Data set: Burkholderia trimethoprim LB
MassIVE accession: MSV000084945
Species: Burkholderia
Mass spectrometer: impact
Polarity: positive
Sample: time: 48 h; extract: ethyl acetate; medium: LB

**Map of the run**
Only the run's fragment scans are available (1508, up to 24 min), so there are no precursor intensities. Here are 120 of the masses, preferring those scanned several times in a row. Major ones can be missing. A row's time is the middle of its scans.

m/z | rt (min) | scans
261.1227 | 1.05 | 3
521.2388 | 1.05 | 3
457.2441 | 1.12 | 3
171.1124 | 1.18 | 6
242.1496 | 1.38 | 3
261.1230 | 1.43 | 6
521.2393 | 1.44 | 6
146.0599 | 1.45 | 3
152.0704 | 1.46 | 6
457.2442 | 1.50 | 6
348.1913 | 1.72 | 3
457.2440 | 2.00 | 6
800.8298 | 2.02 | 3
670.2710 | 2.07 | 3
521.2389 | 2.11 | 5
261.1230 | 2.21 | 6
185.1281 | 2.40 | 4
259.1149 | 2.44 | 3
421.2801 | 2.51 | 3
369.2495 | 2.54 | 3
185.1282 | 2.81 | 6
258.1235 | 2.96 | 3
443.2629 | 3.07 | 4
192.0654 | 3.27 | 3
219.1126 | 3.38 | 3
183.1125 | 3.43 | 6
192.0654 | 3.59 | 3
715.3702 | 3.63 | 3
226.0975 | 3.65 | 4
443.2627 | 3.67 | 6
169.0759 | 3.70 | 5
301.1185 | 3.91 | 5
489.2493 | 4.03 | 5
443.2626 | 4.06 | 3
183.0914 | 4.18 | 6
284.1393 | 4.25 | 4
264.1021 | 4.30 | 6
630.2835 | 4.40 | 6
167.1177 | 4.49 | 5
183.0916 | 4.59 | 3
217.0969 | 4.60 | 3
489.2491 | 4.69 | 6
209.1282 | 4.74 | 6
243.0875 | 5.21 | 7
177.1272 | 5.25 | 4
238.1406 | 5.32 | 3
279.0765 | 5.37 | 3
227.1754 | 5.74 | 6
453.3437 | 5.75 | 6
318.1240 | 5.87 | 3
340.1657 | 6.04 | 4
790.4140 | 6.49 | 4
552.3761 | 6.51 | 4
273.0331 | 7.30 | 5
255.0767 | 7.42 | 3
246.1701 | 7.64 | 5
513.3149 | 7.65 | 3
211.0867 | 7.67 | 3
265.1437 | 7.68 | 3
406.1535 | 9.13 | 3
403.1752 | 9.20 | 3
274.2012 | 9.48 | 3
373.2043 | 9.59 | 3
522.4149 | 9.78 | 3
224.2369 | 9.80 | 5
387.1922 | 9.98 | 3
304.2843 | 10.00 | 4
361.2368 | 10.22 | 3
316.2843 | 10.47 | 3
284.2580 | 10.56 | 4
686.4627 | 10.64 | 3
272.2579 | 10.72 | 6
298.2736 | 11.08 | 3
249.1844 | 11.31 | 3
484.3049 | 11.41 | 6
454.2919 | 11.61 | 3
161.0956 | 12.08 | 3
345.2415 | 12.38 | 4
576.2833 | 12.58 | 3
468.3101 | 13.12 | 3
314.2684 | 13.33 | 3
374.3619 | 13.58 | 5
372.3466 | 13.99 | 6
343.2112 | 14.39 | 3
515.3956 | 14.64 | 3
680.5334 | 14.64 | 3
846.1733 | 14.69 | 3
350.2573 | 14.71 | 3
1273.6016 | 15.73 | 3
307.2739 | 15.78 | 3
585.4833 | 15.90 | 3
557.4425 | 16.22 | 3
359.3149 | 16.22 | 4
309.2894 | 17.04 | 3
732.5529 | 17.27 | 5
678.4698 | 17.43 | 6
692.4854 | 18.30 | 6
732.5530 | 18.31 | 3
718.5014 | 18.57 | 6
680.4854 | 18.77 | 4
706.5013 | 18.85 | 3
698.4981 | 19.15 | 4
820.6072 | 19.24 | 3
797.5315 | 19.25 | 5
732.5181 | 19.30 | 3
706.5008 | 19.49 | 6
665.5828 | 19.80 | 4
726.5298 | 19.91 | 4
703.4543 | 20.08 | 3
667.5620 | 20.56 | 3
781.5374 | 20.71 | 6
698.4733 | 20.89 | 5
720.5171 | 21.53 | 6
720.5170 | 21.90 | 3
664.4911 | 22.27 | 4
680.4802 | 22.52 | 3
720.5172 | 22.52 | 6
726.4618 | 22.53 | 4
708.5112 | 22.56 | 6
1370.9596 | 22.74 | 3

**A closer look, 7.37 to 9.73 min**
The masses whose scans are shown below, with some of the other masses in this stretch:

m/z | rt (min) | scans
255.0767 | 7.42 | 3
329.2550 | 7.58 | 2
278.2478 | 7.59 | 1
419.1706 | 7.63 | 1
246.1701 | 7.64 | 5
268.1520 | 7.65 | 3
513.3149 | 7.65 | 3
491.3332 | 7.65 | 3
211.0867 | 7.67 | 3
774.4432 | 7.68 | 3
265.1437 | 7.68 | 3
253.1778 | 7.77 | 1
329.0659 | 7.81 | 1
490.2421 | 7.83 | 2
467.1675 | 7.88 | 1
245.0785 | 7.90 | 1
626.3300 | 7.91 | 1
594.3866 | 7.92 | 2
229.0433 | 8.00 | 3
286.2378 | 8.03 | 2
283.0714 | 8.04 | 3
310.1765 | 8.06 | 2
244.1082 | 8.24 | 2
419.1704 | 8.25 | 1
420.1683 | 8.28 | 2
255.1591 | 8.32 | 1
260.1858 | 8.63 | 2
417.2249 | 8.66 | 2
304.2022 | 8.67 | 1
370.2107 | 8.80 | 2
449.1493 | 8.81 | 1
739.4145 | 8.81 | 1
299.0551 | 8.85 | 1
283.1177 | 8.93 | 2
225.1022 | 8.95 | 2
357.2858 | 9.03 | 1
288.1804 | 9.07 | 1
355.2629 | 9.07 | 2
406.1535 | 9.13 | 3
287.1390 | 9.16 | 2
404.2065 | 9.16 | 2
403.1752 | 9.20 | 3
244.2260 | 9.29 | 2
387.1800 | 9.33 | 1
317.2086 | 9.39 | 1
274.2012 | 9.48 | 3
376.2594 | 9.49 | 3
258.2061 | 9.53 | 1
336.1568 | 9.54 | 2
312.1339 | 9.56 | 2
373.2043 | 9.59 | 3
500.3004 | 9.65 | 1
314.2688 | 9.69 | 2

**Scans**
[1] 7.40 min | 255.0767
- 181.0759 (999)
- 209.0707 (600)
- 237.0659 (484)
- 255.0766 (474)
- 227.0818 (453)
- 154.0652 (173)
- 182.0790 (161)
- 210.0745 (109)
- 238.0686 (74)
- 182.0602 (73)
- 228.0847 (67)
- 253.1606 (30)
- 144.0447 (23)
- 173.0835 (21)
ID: Likely formula C14H10N2O3 ([M+H]+, ion C14H11N2O3+).
Possible structures for C14H10N2O3 [M+H]+ (probability):
  9H-Pyrido(3,4-b)indole-3-carboxylic acid, 1-acetyl-, CC(=O)c1nc(C(=O)O)cc2c1[nH]c1ccccc12 15%
  O=C(O)c1cc2c([nH]c3ccccc32)c(C=CO)n1 (in silico) 10%
  other 75%
Peak assignments:
  154.0652 = C11H8N+ (C3H3NO3 lost)
  181.0759 = C12H9N2+ (C2H2O3 lost)
  182.0602 = C12H8NO+ (C2H3NO2 lost)
  209.0707 = C13H9N2O+ (CH2O2 lost)
  227.0818 = C13H11N2O2+ (CO lost)
  237.0659 = C14H9N2O2+ (H2O lost)
  255.0766 = C14H11N2O3+ precursor

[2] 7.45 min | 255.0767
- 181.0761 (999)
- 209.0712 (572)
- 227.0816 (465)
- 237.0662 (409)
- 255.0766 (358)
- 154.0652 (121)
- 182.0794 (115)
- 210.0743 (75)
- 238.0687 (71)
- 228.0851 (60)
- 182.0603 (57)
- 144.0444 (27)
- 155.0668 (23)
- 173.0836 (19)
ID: Likely formula C14H10N2O3 ([M+H]+, ion C14H11N2O3+).
Possible structures for C14H10N2O3 [M+H]+ (probability):
  9H-Pyrido(3,4-b)indole-3-carboxylic acid, 1-acetyl-, CC(=O)c1nc(C(=O)O)cc2c1[nH]c1ccccc12 15%
  O=C(O)c1cc2c([nH]c3ccccc32)c(C=CO)n1 (in silico) 10%
  other 75%
Peak assignments:
  154.0652 = C11H8N+ (C3H3NO3 lost)
  181.0761 = C12H9N2+ (C2H2O3 lost)
  182.0603 = C12H8NO+ (C2H3NO2 lost)
  209.0712 = C13H9N2O+ (CH2O2 lost)
  227.0816 = C13H11N2O2+ (CO lost)
  237.0662 = C14H9N2O2+ (H2O lost)
  255.0766 = C14H11N2O3+ precursor

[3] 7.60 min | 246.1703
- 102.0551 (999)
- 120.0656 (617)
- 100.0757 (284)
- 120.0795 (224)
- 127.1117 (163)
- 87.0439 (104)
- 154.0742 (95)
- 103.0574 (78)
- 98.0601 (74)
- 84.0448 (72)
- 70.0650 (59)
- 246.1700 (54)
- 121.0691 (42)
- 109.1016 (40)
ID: Ion formula C12H24NO4+; adduct and structure open.
Peak assignments:
  70.0650 = C4H8N+ (C8H16O4 lost)
  84.0448 = C4H6NO+ (C8H18O3 lost)
  87.0439 = C4H7O2+ (C8H17NO2 lost)
  98.0601 = C5H8NO+ (C7H16O3 lost)
  100.0757 = C5H10NO+ (C7H14O3 lost)
  102.0551 = C4H8NO2+ (C8H16O2 lost)
  120.0656 = C4H10NO3+ (C8H14O lost)
  127.1117 = C8H15O+ (C4H9NO3 lost)
  246.1700 = C12H24NO4+ precursor

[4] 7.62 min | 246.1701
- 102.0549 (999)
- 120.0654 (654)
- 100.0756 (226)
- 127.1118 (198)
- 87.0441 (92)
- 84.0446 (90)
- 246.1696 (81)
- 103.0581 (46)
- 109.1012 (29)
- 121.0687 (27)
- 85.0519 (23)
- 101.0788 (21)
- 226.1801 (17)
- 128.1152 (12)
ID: Ion formula C12H24NO4+; adduct and structure open.
Peak assignments:
  84.0446 = C4H6NO+ (C8H18O3 lost)
  87.0441 = C4H7O2+ (C8H17NO2 lost)
  100.0756 = C5H10NO+ (C7H14O3 lost)
  102.0549 = C4H8NO2+ (C8H16O2 lost)
  120.0654 = C4H10NO3+ (C8H14O lost)
  127.1118 = C8H15O+ (C4H9NO3 lost)
  246.1696 = C12H24NO4+ precursor

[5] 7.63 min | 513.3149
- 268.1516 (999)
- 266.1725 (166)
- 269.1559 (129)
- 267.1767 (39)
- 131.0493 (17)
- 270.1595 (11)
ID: Ion formula C24H46N2NaO8+; adduct and structure open. This ion alone may not settle the call.
Peak assignments:
  266.1725 = C13H25NNaO3+
  268.1516 = C12H23NNaO4+

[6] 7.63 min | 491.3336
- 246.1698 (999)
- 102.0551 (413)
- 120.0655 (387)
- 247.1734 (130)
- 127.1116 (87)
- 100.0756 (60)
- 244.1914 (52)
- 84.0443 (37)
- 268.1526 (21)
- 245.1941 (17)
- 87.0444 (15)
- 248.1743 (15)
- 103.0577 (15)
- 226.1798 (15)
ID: Ion formula C24H47N2O8+; adduct and structure open.
Peak assignments:
  100.0756 = C5H10NO+
  102.0551 = C4H8NO2+
  120.0655 = C4H10NO3+
  127.1116 = C8H15O+
  244.1914 = C13H26NO3+
  246.1698 = C12H24NO4+

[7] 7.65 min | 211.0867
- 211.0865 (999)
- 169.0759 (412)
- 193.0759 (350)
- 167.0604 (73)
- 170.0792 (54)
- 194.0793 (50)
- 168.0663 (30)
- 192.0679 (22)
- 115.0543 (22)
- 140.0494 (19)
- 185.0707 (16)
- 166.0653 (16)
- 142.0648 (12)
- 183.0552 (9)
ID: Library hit: 1-acetyl beta carboline; C13H10N2O; [M+H]+; c1cccc2c1[nH]c1c(C(C)=O)nccc12. No standard was run, so an isomer is possible. Belongs to Alkaloids and derivatives > Harmala alkaloids.
Peak assignments:
  166.0653 = C12H8N+ (CH3NO lost)
  167.0604 = C11H7N2+ (C2H4O lost)
  169.0759 = C11H9N2+ (C2H2O lost)
  185.0707 = C11H9N2O+ (C2H2 lost)
  193.0759 = C13H9N2+ (H2O lost)
  211.0865 = C13H11N2O+ precursor

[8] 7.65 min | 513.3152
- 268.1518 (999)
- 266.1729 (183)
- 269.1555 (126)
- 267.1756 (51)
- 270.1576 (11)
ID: Ion formula C24H46N2NaO8+; adduct and structure open. This ion alone may not settle the call.
Peak assignments:
  266.1729 = C13H25NNaO3+
  268.1518 = C12H23NNaO4+

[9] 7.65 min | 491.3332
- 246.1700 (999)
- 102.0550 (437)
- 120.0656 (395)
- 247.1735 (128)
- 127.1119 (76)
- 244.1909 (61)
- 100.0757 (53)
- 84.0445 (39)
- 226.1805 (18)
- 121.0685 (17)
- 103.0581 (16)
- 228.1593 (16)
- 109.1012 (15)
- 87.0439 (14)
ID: Ion formula C24H47N2O8+; adduct and structure open.
Peak assignments:
  100.0757 = C5H10NO+
  102.0550 = C4H8NO2+
  120.0656 = C4H10NO3+
  127.1119 = C8H15O+
  244.1909 = C13H26NO3+
  246.1700 = C12H24NO4+

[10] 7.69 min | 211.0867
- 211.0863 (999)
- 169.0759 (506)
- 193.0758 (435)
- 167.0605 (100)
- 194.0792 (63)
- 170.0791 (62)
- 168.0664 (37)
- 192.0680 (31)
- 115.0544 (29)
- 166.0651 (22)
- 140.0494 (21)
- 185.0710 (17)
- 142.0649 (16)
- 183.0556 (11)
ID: C13H10N2O, seen as [M+H]+. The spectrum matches 1-acetyl beta carboline, c12[nH]c3ccccc3c1ccnc2C(C)=O (MSI level 2). Regioisomers cannot be ruled out by MS2.
Peak assignments:
  166.0651 = C12H8N+ (CH3NO lost)
  167.0605 = C11H7N2+ (C2H4O lost)
  169.0759 = C11H9N2+ (C2H2O lost)
  185.0710 = C11H9N2O+ (C2H2 lost)
  193.0758 = C13H9N2+ (H2O lost)
  211.0863 = C13H11N2O+ precursor

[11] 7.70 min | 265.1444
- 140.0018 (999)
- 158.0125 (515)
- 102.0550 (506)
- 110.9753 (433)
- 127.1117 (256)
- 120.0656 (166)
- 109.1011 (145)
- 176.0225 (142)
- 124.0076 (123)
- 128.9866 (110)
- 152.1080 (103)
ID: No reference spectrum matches. No formula scored well. Low-mass fragments fit 127.1117 C8H15O+, 109.1011 C8H13+, 102.0550 C4H8NO2+.

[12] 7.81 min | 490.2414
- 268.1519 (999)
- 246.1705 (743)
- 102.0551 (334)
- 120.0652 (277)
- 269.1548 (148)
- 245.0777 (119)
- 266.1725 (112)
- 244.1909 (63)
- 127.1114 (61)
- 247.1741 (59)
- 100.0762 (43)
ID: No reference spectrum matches. No formula scored well. Low-mass fragments fit 120.0652 C4H10NO3+, 102.0551 C4H8NO2+.

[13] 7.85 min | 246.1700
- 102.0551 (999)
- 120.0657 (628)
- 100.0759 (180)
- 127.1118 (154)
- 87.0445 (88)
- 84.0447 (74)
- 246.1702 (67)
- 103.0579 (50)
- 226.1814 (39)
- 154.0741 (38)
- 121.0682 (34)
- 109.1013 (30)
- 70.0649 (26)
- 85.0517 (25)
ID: Ion formula C12H24NO4+; adduct and structure open.
Peak assignments:
  84.0447 = C4H6NO+ (C8H18O3 lost)
  87.0445 = C4H7O2+ (C8H17NO2 lost)
  100.0759 = C5H10NO+ (C7H14O3 lost)
  102.0551 = C4H8NO2+ (C8H16O2 lost)
  120.0657 = C4H10NO3+ (C8H14O lost)
  127.1118 = C8H15O+ (C4H9NO3 lost)
  246.1702 = C12H24NO4+ precursor

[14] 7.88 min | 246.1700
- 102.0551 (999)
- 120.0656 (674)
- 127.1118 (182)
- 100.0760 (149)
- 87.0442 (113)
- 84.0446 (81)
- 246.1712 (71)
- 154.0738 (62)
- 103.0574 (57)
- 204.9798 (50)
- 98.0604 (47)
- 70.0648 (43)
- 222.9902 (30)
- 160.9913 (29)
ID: Ion formula C12H24NO4+; adduct and structure open.
Peak assignments:
  70.0648 = C4H8N+ (C8H16O4 lost)
  84.0446 = C4H6NO+ (C8H18O3 lost)
  87.0442 = C4H7O2+ (C8H17NO2 lost)
  98.0604 = C5H8NO+ (C7H16O3 lost)
  100.0760 = C5H10NO+ (C7H14O3 lost)
  102.0551 = C4H8NO2+ (C8H16O2 lost)
  120.0656 = C4H10NO3+ (C8H14O lost)
  127.1118 = C8H15O+ (C4H9NO3 lost)
  246.1712 = C12H24NO4+ precursor

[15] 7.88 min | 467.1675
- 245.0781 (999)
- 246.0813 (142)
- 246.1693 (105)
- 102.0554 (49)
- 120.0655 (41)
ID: Best ion formula, uncertain: C24H28NaO8+.
Peak assignments:
  245.0781 = C12H14NaO4+

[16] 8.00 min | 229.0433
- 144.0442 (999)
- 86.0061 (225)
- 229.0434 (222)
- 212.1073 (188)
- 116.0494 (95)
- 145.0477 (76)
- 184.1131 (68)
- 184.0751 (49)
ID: Likely formula C12H8N2OS ([M+H]+, ion C12H9N2OS+). Likely class: Indoles and derivatives.
Peak assignments:
  86.0061 = C3H4NS+ (C9H5NO lost)
  116.0494 = C8H6N+ (C4H3NOS lost)
  144.0442 = C9H6NO+ (C3H3NS lost)
  229.0434 = C12H9N2OS+ precursor

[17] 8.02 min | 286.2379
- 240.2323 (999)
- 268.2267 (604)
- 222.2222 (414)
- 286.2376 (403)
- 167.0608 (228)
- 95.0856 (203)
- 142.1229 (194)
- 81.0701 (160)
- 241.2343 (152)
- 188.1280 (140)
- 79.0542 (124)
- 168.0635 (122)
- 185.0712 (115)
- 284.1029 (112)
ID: Likely formula C16H31NO3 ([M+H]+, ion C16H32NO3+).
Peak assignments:
  79.0542 = C6H7+
  81.0701 = C6H9+
  95.0856 = C7H11+ (C9H21NO3 lost)
  142.1229 = C8H16NO+ (C8H16O2 lost)
  188.1280 = C9H18NO3+ (C7H14 lost)
  222.2222 = C15H28N+ (CH2O2 + H2O lost)
  240.2323 = C15H30NO+ (CH2O2 lost)
  268.2267 = C16H30NO2+ (H2O lost)
  286.2376 = C16H32NO3+ precursor

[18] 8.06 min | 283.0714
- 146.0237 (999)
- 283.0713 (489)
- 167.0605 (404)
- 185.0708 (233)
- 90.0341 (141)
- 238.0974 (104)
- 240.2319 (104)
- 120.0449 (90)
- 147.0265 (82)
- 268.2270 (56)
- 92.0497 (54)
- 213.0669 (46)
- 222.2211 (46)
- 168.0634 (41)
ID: Likely formula C15H10N2O4 ([M+H]+, ion C15H11N2O4+).
Peak assignments:
  90.0341 = C6H4N+ (C9H7NO4 lost)
  92.0497 = C6H6N+ (C9H5NO4 lost)
  120.0449 = C7H6NO+ (C8H5NO3 lost)
  167.0605 = C11H7N2+ (C4H4O4 lost)
  185.0708 = C11H9N2O+ (C4H2O3 lost)
  283.0713 = C15H11N2O4+ precursor

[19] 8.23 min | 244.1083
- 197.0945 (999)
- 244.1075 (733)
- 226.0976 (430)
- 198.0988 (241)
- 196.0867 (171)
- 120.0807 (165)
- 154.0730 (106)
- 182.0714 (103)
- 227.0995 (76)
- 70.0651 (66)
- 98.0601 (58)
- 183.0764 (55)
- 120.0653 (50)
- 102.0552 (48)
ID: Likely formula C13H13N3O2 ([M+H]+, ion C13H14N3O2+).
Peak assignments:
  70.0651 = C4H8N+ (C9H6N2O2 lost)
  98.0601 = C5H8NO+ (C8H6N2O lost)
  102.0552 = C4H8NO2+ (C9H6N2 lost)
  120.0807 = C8H10N+ (C5H4N2O2 lost)
  154.0730 = C7H10N2O2+•
  182.0714 = C11H8N3+ (C2H6O2 lost)
  196.0867 = C12H10N3+ (CH4O2 lost)
  197.0945 = C12H11N3+•
  226.0976 = C13H12N3O+ (H2O lost)
  244.1075 = C13H14N3O2+ precursor

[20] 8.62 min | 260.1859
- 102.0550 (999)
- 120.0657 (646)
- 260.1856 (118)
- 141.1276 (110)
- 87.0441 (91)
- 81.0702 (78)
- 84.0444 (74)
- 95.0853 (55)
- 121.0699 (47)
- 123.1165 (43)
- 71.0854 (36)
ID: Ion formula C13H26NO4+; adduct and structure open. Likely class: Carboxylic acids and derivatives.
Peak assignments:
  81.0702 = C6H9+ (C7H17NO4 lost)
  84.0444 = C4H6NO+ (C9H20O3 lost)
  87.0441 = C4H7O2+ (C9H19NO2 lost)
  95.0853 = C7H11+ (C6H15NO4 lost)
  102.0550 = C4H8NO2+ (C9H18O2 lost)
  120.0657 = C4H10NO3+ (C9H16O lost)
  123.1165 = C9H15+ (C4H11NO4 lost)
  141.1276 = C9H17O+ (C4H9NO3 lost)
  260.1856 = C13H26NO4+ precursor

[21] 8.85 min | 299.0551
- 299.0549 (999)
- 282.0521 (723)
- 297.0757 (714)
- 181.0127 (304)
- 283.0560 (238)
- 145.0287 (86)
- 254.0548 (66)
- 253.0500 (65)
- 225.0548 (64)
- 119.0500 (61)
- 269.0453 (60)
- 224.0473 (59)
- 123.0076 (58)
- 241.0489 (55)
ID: Likely formula C16H10O6 ([M+H]+, ion C16H11O6+).
Possible structures for C16H10O6 [M+H]+ (probability):
  Irisone B, O=c1c(-c2ccccc2O)coc2cc3c(c(O)c12)OCO3 27%
  Irilone, O=c1c(-c2ccc(O)cc2)coc2cc3c(c(O)c12)OCO3 10%
  O=c1cc(-c2ccccc2O)oc2cc3c(c(O)c12)OCO3 (in silico) 6%
  other 57%
Peak assignments:
  145.0287 = C9H5O2+ (C7H6O4 lost)
  181.0127 = C8H5O5+ (C8H6O lost)
  225.0548 = C14H9O3+ (C2H2O3 lost)
  241.0489 = C14H9O4+ (C2H2O2 lost)
  253.0500 = C15H9O4+ (CH2O2 lost)
  269.0453 = C15H9O5+ (CH2O lost)
  282.0521 = C16H10O5+•
  299.0549 = C16H11O6+ precursor

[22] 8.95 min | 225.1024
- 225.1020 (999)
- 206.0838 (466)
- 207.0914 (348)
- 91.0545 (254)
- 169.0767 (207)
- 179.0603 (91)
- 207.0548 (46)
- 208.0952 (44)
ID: Ion formula C14H13N2O+; adduct and structure open.
Peak assignments:
  91.0545 = C7H7+ (C7H6N2O lost)
  169.0767 = C11H9N2+ (C3H4O lost)
  179.0603 = C12H7N2+ (C2H6O lost)
  206.0838 = C14H10N2+•
  207.0914 = C14H11N2+ (H2O lost)
  225.1020 = C14H13N2O+ precursor

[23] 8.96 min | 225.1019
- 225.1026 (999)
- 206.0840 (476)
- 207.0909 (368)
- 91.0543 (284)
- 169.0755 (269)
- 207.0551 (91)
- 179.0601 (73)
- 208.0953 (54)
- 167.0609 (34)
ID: Ion formula C14H13N2O+; adduct and structure open.
Peak assignments:
  91.0543 = C7H7+ (C7H6N2O lost)
  167.0609 = C11H7N2+ (C3H6O lost)
  169.0755 = C11H9N2+ (C3H4O lost)
  179.0601 = C12H7N2+ (C2H6O lost)
  206.0840 = C14H10N2+•
  207.0909 = C14H11N2+ (H2O lost)
  225.1026 = C14H13N2O+ precursor

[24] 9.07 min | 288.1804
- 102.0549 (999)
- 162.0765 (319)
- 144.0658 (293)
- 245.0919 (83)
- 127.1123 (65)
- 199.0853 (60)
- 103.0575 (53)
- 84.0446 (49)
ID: Likely formula C14H25NO5 ([M+H]+, ion C14H26NO5+). Likely class: Carboxylic acids and derivatives.
Peak assignments:
  84.0446 = C4H6NO+
  102.0549 = C4H8NO2+ (C10H18O3 lost)
  127.1123 = C8H15O+ (C6H11NO4 lost)
  144.0658 = C6H10NO3+ (C8H16O2 lost)
  162.0765 = C6H12NO4+ (C8H14O lost)

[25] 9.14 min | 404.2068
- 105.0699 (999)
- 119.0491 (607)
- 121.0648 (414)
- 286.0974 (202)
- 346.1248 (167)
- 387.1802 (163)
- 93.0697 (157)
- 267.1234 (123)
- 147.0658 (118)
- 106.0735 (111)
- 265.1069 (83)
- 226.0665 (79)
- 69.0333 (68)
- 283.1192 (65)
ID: Likely formula C22H26O6 ([M+NH4]+, ion C22H30NO6+).
Possible structures for C22H26O6 [M+NH4]+ (probability):
  Cc1ccc(C2OC3COC(c4ccc(C)cc4)OC3C(C(O)CO)O2)cc1 44%
  Cc1ccc(C2OCC(C(O)C(O)C3COC(c4ccc(C)cc4)O3)O2)cc1 7%
  Cc1ccc(C2OCC(C3OC(c4ccc(C)cc4)OC3C(O)CO)O2)cc1 4%
  Cc1cccc(C2OC3COC(c4cccc(C)c4)OC3C(C(O)CO)O2)c1 3%
  other 42%
Peak assignments:
  69.0333 = C4H5O+
  93.0697 = C7H9+
  105.0699 = C8H9+
  119.0491 = C8H7O+
  121.0648 = C8H9O+
  147.0658 = C6H11O4+
  265.1069 = C14H17O5+ (C8H13NO lost)
  267.1234 = C14H19O5+ (C8H11NO lost)
  286.0974 = C20H14O2+•
  387.1802 = C22H27O6+ (NH3 lost)

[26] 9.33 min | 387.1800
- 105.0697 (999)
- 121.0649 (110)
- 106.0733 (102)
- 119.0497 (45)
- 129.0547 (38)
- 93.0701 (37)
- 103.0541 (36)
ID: Likely formula C22H26O6 ([M+H]+, ion C22H27O6+).
Possible structures for C22H26O6 [M+H]+ (probability):
  Cc1ccc(C2OC3COC(c4ccc(C)cc4)OC3C(C(O)CO)O2)cc1 51%
  Cc1ccc(C2OCC(C3OC(c4ccc(C)cc4)OC3C(O)CO)O2)cc1 5%
  Cc1ccc(C2OCC(C(O)C(O)C3COC(c4ccc(C)cc4)O3)O2)cc1 4%
  other 40%
Peak assignments:
  105.0697 = C8H9+
  119.0497 = C8H7O+
  121.0649 = C8H9O+

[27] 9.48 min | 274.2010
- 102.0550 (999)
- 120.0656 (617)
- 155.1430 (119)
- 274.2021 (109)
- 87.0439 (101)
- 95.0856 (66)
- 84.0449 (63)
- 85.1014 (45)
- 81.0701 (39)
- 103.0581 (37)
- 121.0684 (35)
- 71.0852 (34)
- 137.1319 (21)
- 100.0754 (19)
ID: Likely formula C14H27NO4 ([M+H]+, ion C14H28NO4+).
Peak assignments:
  84.0449 = C4H6NO+ (C10H22O3 lost)
  85.1014 = C6H13+ (C8H15NO4 lost)
  87.0439 = C4H7O2+ (C10H21NO2 lost)
  95.0856 = C7H11+ (C7H17NO4 lost)
  102.0550 = C4H8NO2+ (C10H20O2 lost)
  120.0656 = C4H10NO3+ (C10H18O lost)
  155.1430 = C10H19O+ (C4H9NO3 lost)
  274.2021 = C14H28NO4+ precursor

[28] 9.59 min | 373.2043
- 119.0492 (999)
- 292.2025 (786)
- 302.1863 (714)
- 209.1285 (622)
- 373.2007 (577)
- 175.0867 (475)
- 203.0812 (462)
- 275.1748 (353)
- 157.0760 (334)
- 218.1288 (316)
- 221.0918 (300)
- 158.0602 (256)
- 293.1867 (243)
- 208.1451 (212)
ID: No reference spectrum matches. No formula scored well. Low-mass fragments fit 157.0760 C10H9N2+.

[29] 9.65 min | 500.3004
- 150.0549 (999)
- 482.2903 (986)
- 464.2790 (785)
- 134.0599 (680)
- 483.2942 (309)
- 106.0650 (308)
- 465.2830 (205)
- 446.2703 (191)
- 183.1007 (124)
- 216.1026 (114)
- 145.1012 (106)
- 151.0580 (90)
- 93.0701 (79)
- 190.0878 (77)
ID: Best ion formula, uncertain: C29H42NO6+.
Peak assignments:
  93.0701 = C7H9+
  106.0650 = C7H8N+
  134.0599 = C8H8NO+
  145.1012 = C11H13+
  150.0549 = C8H8NO2+
  183.1007 = C10H15O3+
  216.1026 = C13H14NO2+
  446.2703 = C29H36NO3+ (3 H2O lost)
  464.2790 = C29H38NO4+ (2 H2O lost)
  482.2903 = C29H40NO5+ (H2O lost)

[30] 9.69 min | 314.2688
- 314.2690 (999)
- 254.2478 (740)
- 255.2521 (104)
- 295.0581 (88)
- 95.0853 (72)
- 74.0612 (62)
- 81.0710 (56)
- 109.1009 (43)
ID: Ion formula C18H36NO3+; adduct and structure open.
Peak assignments:
  95.0853 = C7H11+
  109.1009 = C8H13+
  254.2478 = C16H32NO+ (C2H4O2 lost)
  314.2690 = C18H36NO3+ precursor

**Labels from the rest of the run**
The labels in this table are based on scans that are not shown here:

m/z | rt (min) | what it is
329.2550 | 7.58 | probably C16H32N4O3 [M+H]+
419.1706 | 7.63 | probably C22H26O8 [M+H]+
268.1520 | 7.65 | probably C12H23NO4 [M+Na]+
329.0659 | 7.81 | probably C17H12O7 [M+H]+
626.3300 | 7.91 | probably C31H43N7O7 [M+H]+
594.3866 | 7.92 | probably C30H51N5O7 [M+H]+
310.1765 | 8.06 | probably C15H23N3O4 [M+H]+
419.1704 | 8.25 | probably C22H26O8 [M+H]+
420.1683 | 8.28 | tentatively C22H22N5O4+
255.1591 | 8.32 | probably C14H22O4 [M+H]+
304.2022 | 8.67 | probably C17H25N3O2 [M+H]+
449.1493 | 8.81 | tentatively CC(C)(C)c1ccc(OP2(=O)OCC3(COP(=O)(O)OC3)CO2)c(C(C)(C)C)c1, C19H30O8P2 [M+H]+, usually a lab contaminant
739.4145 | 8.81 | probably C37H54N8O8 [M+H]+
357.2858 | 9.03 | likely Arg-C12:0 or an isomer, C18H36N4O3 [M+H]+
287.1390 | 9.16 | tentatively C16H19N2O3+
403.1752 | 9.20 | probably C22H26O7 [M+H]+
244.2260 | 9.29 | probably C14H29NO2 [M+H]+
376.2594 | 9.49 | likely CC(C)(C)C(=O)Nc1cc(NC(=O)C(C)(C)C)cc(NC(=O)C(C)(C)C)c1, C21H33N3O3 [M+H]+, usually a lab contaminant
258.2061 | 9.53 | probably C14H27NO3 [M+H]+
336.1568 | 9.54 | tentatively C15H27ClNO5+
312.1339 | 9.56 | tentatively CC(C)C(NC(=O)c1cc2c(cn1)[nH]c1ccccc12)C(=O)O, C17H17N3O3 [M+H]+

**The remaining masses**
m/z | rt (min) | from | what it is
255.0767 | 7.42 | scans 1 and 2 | probably C14H10N2O3 [M+H]+
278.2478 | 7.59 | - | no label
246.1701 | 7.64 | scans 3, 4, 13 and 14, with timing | probably [M+H]+ of the molecule that gives 268.1520 (C12H23NO4)
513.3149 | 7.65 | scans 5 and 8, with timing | probably [2M+Na]+ of the molecule that gives 268.1520 (C12H23NO4)
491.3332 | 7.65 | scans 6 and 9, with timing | probably [2M+H]+ of the molecule that gives 268.1520 (C12H23NO4)
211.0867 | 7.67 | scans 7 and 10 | putatively 1-acetyl beta carboline, C13H10N2O [M+H]+
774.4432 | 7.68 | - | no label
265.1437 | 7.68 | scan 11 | no label
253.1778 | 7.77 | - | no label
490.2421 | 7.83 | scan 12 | no label
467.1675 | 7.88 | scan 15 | tentatively C24H28NaO8+
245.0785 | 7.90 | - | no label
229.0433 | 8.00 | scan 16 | probably C12H8N2OS [M+H]+
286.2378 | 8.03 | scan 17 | probably C16H31NO3 [M+H]+
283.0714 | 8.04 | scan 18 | probably C15H10N2O4 [M+H]+
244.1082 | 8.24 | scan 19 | probably C13H13N3O2 [M+H]+
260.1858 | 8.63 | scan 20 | C13H26NO4+
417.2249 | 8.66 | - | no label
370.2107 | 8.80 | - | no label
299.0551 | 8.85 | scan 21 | probably C16H10O6 [M+H]+
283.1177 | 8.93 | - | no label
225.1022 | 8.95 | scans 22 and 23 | C14H13N2O+
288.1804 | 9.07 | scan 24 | probably C14H25NO5 [M+H]+
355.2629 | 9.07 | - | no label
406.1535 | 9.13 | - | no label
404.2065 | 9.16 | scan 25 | probably C22H26O6 [M+NH4]+
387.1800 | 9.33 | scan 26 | probably C22H26O6 [M+H]+
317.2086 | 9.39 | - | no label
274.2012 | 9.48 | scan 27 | probably C14H27NO4 [M+H]+
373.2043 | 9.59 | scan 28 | no label
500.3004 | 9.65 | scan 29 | tentatively C29H42NO6+
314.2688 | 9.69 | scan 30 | C18H36NO3+

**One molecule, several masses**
- At 7.65 min, 4 masses probably come from one molecule, C12H23NO4: 268.1520 [M+Na]+, 246.1701 [M+H]+, 491.3332 [2M+H]+ and 513.3149 [2M+Na]+.